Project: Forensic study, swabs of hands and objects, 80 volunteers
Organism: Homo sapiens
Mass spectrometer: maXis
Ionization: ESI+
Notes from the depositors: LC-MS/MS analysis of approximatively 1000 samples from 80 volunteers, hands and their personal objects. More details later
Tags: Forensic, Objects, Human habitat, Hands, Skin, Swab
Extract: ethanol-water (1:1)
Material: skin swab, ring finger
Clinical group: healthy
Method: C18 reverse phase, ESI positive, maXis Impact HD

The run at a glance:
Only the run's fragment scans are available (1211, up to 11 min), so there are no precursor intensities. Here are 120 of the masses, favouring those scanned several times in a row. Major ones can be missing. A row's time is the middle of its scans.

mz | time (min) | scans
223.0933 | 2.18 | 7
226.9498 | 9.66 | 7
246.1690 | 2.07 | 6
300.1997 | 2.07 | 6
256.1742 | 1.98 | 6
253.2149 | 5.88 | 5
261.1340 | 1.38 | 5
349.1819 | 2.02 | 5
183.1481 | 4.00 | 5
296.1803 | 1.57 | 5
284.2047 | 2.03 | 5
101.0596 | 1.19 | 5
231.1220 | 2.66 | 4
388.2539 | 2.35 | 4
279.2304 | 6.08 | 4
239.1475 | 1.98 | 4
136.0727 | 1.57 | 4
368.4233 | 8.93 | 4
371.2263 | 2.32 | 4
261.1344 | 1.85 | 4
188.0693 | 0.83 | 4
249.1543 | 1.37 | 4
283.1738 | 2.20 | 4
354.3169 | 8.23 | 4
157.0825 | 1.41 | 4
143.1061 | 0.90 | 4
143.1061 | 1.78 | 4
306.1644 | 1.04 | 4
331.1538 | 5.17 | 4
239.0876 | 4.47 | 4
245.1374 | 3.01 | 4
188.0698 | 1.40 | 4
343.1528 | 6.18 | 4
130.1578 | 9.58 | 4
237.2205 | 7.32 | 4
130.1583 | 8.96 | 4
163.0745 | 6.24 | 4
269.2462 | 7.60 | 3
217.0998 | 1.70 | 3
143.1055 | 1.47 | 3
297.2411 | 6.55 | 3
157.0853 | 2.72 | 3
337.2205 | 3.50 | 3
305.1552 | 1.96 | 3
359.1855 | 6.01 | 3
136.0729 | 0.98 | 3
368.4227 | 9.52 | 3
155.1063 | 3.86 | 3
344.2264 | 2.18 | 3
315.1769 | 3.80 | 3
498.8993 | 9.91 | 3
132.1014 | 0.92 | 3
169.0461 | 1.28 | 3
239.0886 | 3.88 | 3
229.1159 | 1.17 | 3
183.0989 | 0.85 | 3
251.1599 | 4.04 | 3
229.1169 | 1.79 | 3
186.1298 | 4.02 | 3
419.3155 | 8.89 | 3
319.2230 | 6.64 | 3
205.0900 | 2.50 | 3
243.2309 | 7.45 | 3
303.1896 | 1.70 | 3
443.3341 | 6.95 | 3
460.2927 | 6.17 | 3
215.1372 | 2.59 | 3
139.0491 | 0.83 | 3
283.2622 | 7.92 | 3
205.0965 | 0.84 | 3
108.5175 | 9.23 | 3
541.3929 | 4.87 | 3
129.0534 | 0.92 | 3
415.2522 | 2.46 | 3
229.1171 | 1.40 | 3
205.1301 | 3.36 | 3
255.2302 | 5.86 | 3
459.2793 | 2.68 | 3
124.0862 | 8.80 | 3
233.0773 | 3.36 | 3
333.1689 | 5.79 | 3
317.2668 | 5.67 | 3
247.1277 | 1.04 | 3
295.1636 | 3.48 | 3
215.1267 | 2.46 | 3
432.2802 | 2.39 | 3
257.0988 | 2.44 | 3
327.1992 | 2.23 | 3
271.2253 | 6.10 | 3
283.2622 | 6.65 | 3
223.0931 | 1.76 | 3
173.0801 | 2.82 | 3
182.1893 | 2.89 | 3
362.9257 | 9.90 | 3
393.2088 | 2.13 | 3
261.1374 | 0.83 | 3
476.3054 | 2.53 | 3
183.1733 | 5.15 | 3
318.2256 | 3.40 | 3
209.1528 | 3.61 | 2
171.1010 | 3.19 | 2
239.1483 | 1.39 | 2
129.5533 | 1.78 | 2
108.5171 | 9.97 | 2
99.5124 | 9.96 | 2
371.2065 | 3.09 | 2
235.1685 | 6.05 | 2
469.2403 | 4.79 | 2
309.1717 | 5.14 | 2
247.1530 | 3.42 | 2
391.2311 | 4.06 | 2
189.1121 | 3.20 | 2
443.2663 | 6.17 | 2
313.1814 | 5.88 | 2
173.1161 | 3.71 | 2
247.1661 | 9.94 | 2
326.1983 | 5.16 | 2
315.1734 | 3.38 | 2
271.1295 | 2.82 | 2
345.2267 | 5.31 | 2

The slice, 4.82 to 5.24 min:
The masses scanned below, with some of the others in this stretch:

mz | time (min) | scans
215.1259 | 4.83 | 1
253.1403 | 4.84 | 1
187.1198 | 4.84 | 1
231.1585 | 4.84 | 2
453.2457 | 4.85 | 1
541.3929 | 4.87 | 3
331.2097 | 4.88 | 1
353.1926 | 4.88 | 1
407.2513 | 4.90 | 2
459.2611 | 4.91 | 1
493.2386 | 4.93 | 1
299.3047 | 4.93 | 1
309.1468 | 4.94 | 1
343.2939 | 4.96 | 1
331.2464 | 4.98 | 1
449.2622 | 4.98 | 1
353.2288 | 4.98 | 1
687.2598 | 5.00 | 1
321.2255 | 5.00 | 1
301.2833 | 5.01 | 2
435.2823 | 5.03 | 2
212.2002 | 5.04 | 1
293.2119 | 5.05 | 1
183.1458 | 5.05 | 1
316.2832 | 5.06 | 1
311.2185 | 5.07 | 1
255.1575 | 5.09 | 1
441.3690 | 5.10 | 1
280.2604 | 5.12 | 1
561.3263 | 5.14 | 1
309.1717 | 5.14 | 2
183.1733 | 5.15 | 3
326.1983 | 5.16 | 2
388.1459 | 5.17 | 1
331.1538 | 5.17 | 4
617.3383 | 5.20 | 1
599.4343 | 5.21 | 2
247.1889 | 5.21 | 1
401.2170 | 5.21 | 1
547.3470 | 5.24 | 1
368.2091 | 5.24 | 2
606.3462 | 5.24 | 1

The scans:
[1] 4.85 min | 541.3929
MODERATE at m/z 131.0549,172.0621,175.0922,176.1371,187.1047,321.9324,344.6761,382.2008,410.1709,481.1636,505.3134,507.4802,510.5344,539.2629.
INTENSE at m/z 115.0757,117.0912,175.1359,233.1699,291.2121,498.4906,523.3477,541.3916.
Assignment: [M+H]+ of C27H56O10; probably PPG (9), CC(O)COC(C)COC(C)COC(C)COC(C)COC(C)COC(C)COC(C)COC(C)CO or a near isomer. Much of the strong signal is not assigned to this ion.

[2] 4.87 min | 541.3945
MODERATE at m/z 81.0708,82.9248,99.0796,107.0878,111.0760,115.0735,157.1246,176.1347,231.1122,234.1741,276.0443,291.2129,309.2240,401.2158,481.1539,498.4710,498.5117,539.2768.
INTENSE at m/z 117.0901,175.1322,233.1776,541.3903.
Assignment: [M+H]+ of C27H56O10, probably PPG (9), CC(O)COC(C)COC(C)COC(C)COC(C)COC(C)COC(C)COC(C)COC(C)CO.

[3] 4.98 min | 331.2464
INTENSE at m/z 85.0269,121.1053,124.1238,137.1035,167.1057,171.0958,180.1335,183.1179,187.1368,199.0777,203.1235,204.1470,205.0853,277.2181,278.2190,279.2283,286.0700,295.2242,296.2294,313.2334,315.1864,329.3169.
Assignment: Best ion formula, uncertain: C18H35O5+. Much of the strong signal is not assigned to this ion.

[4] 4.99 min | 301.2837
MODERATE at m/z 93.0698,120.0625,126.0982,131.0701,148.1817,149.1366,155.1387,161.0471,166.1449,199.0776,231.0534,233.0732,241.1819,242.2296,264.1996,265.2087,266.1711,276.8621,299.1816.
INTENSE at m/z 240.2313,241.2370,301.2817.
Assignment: Best ion formula, uncertain: C17H37N2O2+. (p = 0.63).
Structure candidates for C17H36N2O2 [M+H]+, most likely first: lauramidopropyl dimethylamine oxide, CCCCCCCCCCCC(=O)NCCC[N+](C)(C)[O-] (0.38); N-[3-(1-hydroxyethylamino)propyl]dodecanamide, CCCCCCCCCCCC(=O)NCCCNC(C)O (0.08); N-[3-(2-hydroxyethylamino)propyl]dodecanamide, CCCCCCCCCCCC(=O)NCCCNCCO (0.04); something else (0.50)
Assigned peaks: 93.0698 C7H9+; 240.2313 C15H30NO+ loss of C2H7NO; 301.2817 C17H37N2O2+ (precursor)

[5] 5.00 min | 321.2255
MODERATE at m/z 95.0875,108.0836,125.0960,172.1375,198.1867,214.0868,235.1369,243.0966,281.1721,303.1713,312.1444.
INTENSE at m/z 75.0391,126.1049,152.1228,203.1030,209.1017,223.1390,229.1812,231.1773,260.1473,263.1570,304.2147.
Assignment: Best ion formula, uncertain: C16H33O6+. This scan alone may not settle the call. Much of the strong signal is not assigned to this ion.

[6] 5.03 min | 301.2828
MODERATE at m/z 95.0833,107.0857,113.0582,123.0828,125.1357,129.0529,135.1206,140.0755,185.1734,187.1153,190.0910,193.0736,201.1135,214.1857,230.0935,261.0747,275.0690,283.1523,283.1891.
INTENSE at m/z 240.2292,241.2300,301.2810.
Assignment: Best ion formula, uncertain: C17H37N2O2+. This scan alone may not settle the call. Much of the strong signal is not assigned to this ion.

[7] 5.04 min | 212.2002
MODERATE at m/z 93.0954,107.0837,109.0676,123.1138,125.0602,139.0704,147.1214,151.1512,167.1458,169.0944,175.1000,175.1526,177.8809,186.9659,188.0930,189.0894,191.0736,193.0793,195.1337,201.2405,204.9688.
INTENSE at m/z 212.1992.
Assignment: Best ion formula, uncertain: C13H26NO+.

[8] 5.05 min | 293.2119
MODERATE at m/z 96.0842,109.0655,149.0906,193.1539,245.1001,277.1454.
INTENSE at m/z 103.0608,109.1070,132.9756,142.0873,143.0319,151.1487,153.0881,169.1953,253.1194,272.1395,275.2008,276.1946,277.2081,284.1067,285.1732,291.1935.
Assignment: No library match. Formula: undetermined. Losses from the precursor: H2O to 275.2008. Fragments with one fitting formula: 169.1953 C12H25+, 151.1487 C11H19+, 109.0655 C7H9O+.

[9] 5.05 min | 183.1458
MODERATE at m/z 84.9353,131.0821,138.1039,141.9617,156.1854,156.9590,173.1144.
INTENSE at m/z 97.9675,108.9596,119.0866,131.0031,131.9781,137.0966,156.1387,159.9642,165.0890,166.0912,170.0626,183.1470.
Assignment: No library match. Formula: undetermined.

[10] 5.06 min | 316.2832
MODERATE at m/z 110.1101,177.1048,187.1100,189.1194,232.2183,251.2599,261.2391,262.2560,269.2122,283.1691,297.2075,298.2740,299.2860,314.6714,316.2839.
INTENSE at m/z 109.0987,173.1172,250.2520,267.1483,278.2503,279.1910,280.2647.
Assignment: Best ion formula, uncertain: C18H38NO3+. Much of the strong signal is not assigned to this ion.

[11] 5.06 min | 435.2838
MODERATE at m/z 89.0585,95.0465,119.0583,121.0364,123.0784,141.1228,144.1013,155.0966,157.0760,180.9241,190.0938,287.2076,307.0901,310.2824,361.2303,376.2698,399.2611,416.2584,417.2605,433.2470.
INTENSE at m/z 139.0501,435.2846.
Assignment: Best ion formula, uncertain: C24H39N2O5+. This scan alone may not settle the call. (p = 0.65).
Assigned peaks: 139.0501 C6H7N2O2+; 144.1013 C7H14NO2+; 157.0760 C10H9N2+; 376.2698 C22H36N2O3+•; 399.2611 C24H35N2O3+ loss of 2 H2O; 435.2846 C24H39N2O5+ (precursor)

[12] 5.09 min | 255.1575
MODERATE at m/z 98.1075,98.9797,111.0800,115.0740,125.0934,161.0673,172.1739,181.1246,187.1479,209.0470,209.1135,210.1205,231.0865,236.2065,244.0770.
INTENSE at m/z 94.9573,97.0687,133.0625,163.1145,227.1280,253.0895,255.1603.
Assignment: Best ion formula, uncertain: C14H23O4+. This scan alone may not settle the call. Much of the strong signal is not assigned to this ion.

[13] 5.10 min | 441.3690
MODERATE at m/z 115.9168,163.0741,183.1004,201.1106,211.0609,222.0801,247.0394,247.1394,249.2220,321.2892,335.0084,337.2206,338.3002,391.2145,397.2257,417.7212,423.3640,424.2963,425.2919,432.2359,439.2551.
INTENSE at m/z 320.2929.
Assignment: [M+H]+ of C25H48N2O4; probably CCCCCCC(O)CC=CCCCCCCCC(=O)NCCC[N+](C)(C)CC(=O)[O-] or a near isomer.

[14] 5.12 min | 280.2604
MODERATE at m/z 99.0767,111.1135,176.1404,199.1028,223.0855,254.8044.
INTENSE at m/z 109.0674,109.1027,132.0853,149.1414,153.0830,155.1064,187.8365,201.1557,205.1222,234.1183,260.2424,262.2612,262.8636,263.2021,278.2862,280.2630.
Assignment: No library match. Formula: undetermined.

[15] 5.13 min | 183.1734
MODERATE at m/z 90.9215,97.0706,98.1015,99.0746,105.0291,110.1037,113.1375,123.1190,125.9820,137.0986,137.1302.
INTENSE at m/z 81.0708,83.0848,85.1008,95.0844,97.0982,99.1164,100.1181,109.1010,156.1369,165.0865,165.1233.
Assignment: Likely formula C12H22O ([M+H]+, ion C12H23O+). Much of the strong signal is not assigned to this ion.

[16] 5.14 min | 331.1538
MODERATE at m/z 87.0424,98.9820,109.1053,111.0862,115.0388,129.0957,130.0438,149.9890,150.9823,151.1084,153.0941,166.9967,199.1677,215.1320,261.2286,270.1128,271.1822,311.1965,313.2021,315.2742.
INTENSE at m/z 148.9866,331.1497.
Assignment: Best ion formula, uncertain: C14H28NaO5S+. (p = 0.57). Class: Fatty Acyls.
Structure candidates for C14H28O5S [M+Na]+, most likely first: 2-dodecanoyloxyethanesulfonic acid, CCCCCCCCCCCC(=O)OCCS(=O)(=O)O (0.38); something else (0.62)
Assigned peaks: 115.0388 C5H7O3+; 148.9866 C2H6NaO4S+; 151.1084 C8H16NaO+; 199.1677 C12H23O2+

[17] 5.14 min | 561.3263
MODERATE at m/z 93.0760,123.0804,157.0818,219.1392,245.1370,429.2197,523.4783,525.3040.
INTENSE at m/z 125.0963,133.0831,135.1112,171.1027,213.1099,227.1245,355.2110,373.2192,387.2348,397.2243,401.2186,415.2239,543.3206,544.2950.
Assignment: Best ion formula, uncertain: C29H45N4O7+. (p = 0.54).
Assigned peaks: 123.0804 C8H11O+; 125.0963 C8H13O+; 171.1027 C12H13N+•; 213.1099 C9H15N3O3+•; 227.1245 C7H19N2O6+; 245.1370 C12H21O5+; 373.2192 C19H33O7+; 387.2348 C20H35O7+; 525.3040 C29H41N4O5+ loss of 2 H2O

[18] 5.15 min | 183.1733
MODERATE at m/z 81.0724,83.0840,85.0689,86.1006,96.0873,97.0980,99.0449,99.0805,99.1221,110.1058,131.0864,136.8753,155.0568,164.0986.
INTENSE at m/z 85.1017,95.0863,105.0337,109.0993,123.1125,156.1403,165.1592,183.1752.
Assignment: Likely formula C12H22O ([M+H]+, ion C12H23O+). Much of the strong signal is not assigned to this ion.

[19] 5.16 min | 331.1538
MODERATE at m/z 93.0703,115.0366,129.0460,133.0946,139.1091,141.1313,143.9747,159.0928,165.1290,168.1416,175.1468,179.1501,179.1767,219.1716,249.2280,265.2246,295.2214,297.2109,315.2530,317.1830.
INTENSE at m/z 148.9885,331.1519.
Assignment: Best ion formula, uncertain: C14H28NaO5S+. (p = 0.57).
Structure candidates for C14H28O5S [M+Na]+, most likely first: 2-dodecanoyloxyethanesulfonic acid, CCCCCCCCCCCC(=O)OCCS(=O)(=O)O (0.38); something else (0.62)
Assigned peaks: 93.0703 C7H9+; 115.0366 C3H8NaO3+; 139.1091 C7H16NaO+; 148.9885 C2H6NaO4S+; 175.1468 C13H19+; 219.1716 C13H24NaO+; 331.1519 C14H28NaO5S+ (precursor)

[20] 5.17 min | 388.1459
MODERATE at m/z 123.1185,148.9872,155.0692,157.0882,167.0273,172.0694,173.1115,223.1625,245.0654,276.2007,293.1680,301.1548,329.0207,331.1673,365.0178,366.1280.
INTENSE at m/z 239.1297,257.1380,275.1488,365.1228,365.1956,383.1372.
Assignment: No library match. Formula: undetermined.

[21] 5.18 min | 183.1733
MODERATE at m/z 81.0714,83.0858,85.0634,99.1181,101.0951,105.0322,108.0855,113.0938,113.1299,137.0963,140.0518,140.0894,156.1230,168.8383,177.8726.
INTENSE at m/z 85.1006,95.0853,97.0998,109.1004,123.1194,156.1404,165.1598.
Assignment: Likely formula C12H22O ([M+H]+, ion C12H23O+).

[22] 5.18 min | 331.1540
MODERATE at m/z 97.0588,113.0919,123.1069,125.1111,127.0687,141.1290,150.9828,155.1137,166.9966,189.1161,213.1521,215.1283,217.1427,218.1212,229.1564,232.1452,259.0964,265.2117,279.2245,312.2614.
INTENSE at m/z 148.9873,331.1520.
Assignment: Likely formula C14H28O5S ([M+Na]+, ion C14H28NaO5S+). Another ion of the same compound would help confirm this. (p = 0.87).
Assigned peaks: 148.9873 C2H6NaO4S+; 215.1283 C11H19O4+; 217.1427 C11H21O4+; 259.0964 C10H20NaO4S+ loss of C4H8O; 331.1520 C14H28NaO5S+ (precursor)

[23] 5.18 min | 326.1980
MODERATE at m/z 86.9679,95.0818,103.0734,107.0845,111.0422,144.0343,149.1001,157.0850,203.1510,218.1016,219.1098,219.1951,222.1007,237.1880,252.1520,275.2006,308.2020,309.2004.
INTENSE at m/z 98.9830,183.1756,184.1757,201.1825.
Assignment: Appears at about the same time as scan 22, and the two masses fit one molecule, C14H28O5S, as [M+Na]+ there and [M+NH4]+ here. The ion is then C14H32NO5S+.

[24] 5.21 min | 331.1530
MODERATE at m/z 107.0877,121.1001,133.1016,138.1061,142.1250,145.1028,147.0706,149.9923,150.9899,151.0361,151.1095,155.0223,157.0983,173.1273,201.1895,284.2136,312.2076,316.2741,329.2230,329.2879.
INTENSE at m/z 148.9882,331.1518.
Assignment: Likely formula C14H28O5S ([M+Na]+, ion C14H28NaO5S+). Another ion of the same compound would help confirm this. (p = 0.87).
Assigned peaks: 121.1001 C9H13+; 133.1016 C10H13+; 148.9882 C2H6NaO4S+; 151.1095 C8H16NaO+; 331.1518 C14H28NaO5S+ (precursor)

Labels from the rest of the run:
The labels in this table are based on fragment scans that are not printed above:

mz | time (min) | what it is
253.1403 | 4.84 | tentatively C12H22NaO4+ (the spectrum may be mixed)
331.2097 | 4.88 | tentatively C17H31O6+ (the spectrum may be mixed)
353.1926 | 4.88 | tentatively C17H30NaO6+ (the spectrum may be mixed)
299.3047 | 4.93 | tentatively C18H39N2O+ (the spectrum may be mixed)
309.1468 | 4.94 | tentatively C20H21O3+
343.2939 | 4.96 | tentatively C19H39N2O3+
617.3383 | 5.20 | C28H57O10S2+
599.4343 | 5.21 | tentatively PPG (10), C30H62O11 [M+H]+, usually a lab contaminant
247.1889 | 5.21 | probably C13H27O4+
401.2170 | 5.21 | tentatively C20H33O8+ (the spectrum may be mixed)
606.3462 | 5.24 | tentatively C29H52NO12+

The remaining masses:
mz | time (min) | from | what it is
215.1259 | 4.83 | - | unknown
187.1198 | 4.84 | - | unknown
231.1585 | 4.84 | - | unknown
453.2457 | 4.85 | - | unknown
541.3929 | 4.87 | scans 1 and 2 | likely PPG (9) or an isomer, C27H56O10 [M+H]+ (the spectrum may be mixed), usually a lab contaminant
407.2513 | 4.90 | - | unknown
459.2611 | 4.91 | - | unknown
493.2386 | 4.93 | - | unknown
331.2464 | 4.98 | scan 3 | tentatively C18H35O5+ (the spectrum may be mixed)
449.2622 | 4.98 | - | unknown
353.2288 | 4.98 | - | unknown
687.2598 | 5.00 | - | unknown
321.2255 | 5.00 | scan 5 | tentatively C16H33O6+ (the spectrum may be mixed)
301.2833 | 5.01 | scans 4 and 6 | tentatively C17H37N2O2+
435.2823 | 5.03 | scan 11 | tentatively C24H39N2O5+
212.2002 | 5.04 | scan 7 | tentatively C13H26NO+
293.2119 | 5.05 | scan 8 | unknown
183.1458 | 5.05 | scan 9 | unknown
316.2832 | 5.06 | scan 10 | tentatively C18H38NO3+ (the spectrum may be mixed)
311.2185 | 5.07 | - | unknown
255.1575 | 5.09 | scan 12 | tentatively C14H23O4+ (the spectrum may be mixed)
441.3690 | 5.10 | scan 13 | likely CCCCCCC(O)CC=CCCCCCCCC(=O)NCCC[N+](C)(C)CC(=O)[O-] or an isomer, C25H48N2O4 [M+H]+
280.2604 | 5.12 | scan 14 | unknown
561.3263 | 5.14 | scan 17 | tentatively C29H45N4O7+
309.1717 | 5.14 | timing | probably [M+H]+ of the molecule that gives 331.1538 (C14H28O5S)
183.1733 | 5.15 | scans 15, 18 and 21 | probably C12H22O [M+H]+ (the spectrum may be mixed)
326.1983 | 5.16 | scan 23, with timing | probably [M+NH4]+ of the molecule that gives 331.1538 (C14H28O5S)
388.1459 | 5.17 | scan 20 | unknown
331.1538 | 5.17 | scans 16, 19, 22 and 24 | probably C14H28O5S [M+Na]+
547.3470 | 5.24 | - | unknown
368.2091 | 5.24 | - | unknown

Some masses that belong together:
- At 5.17 min, 3 masses probably come from one molecule, C14H28O5S: 331.1538 [M+Na]+, 309.1717 [M+H]+ and 326.1983 [M+NH4]+.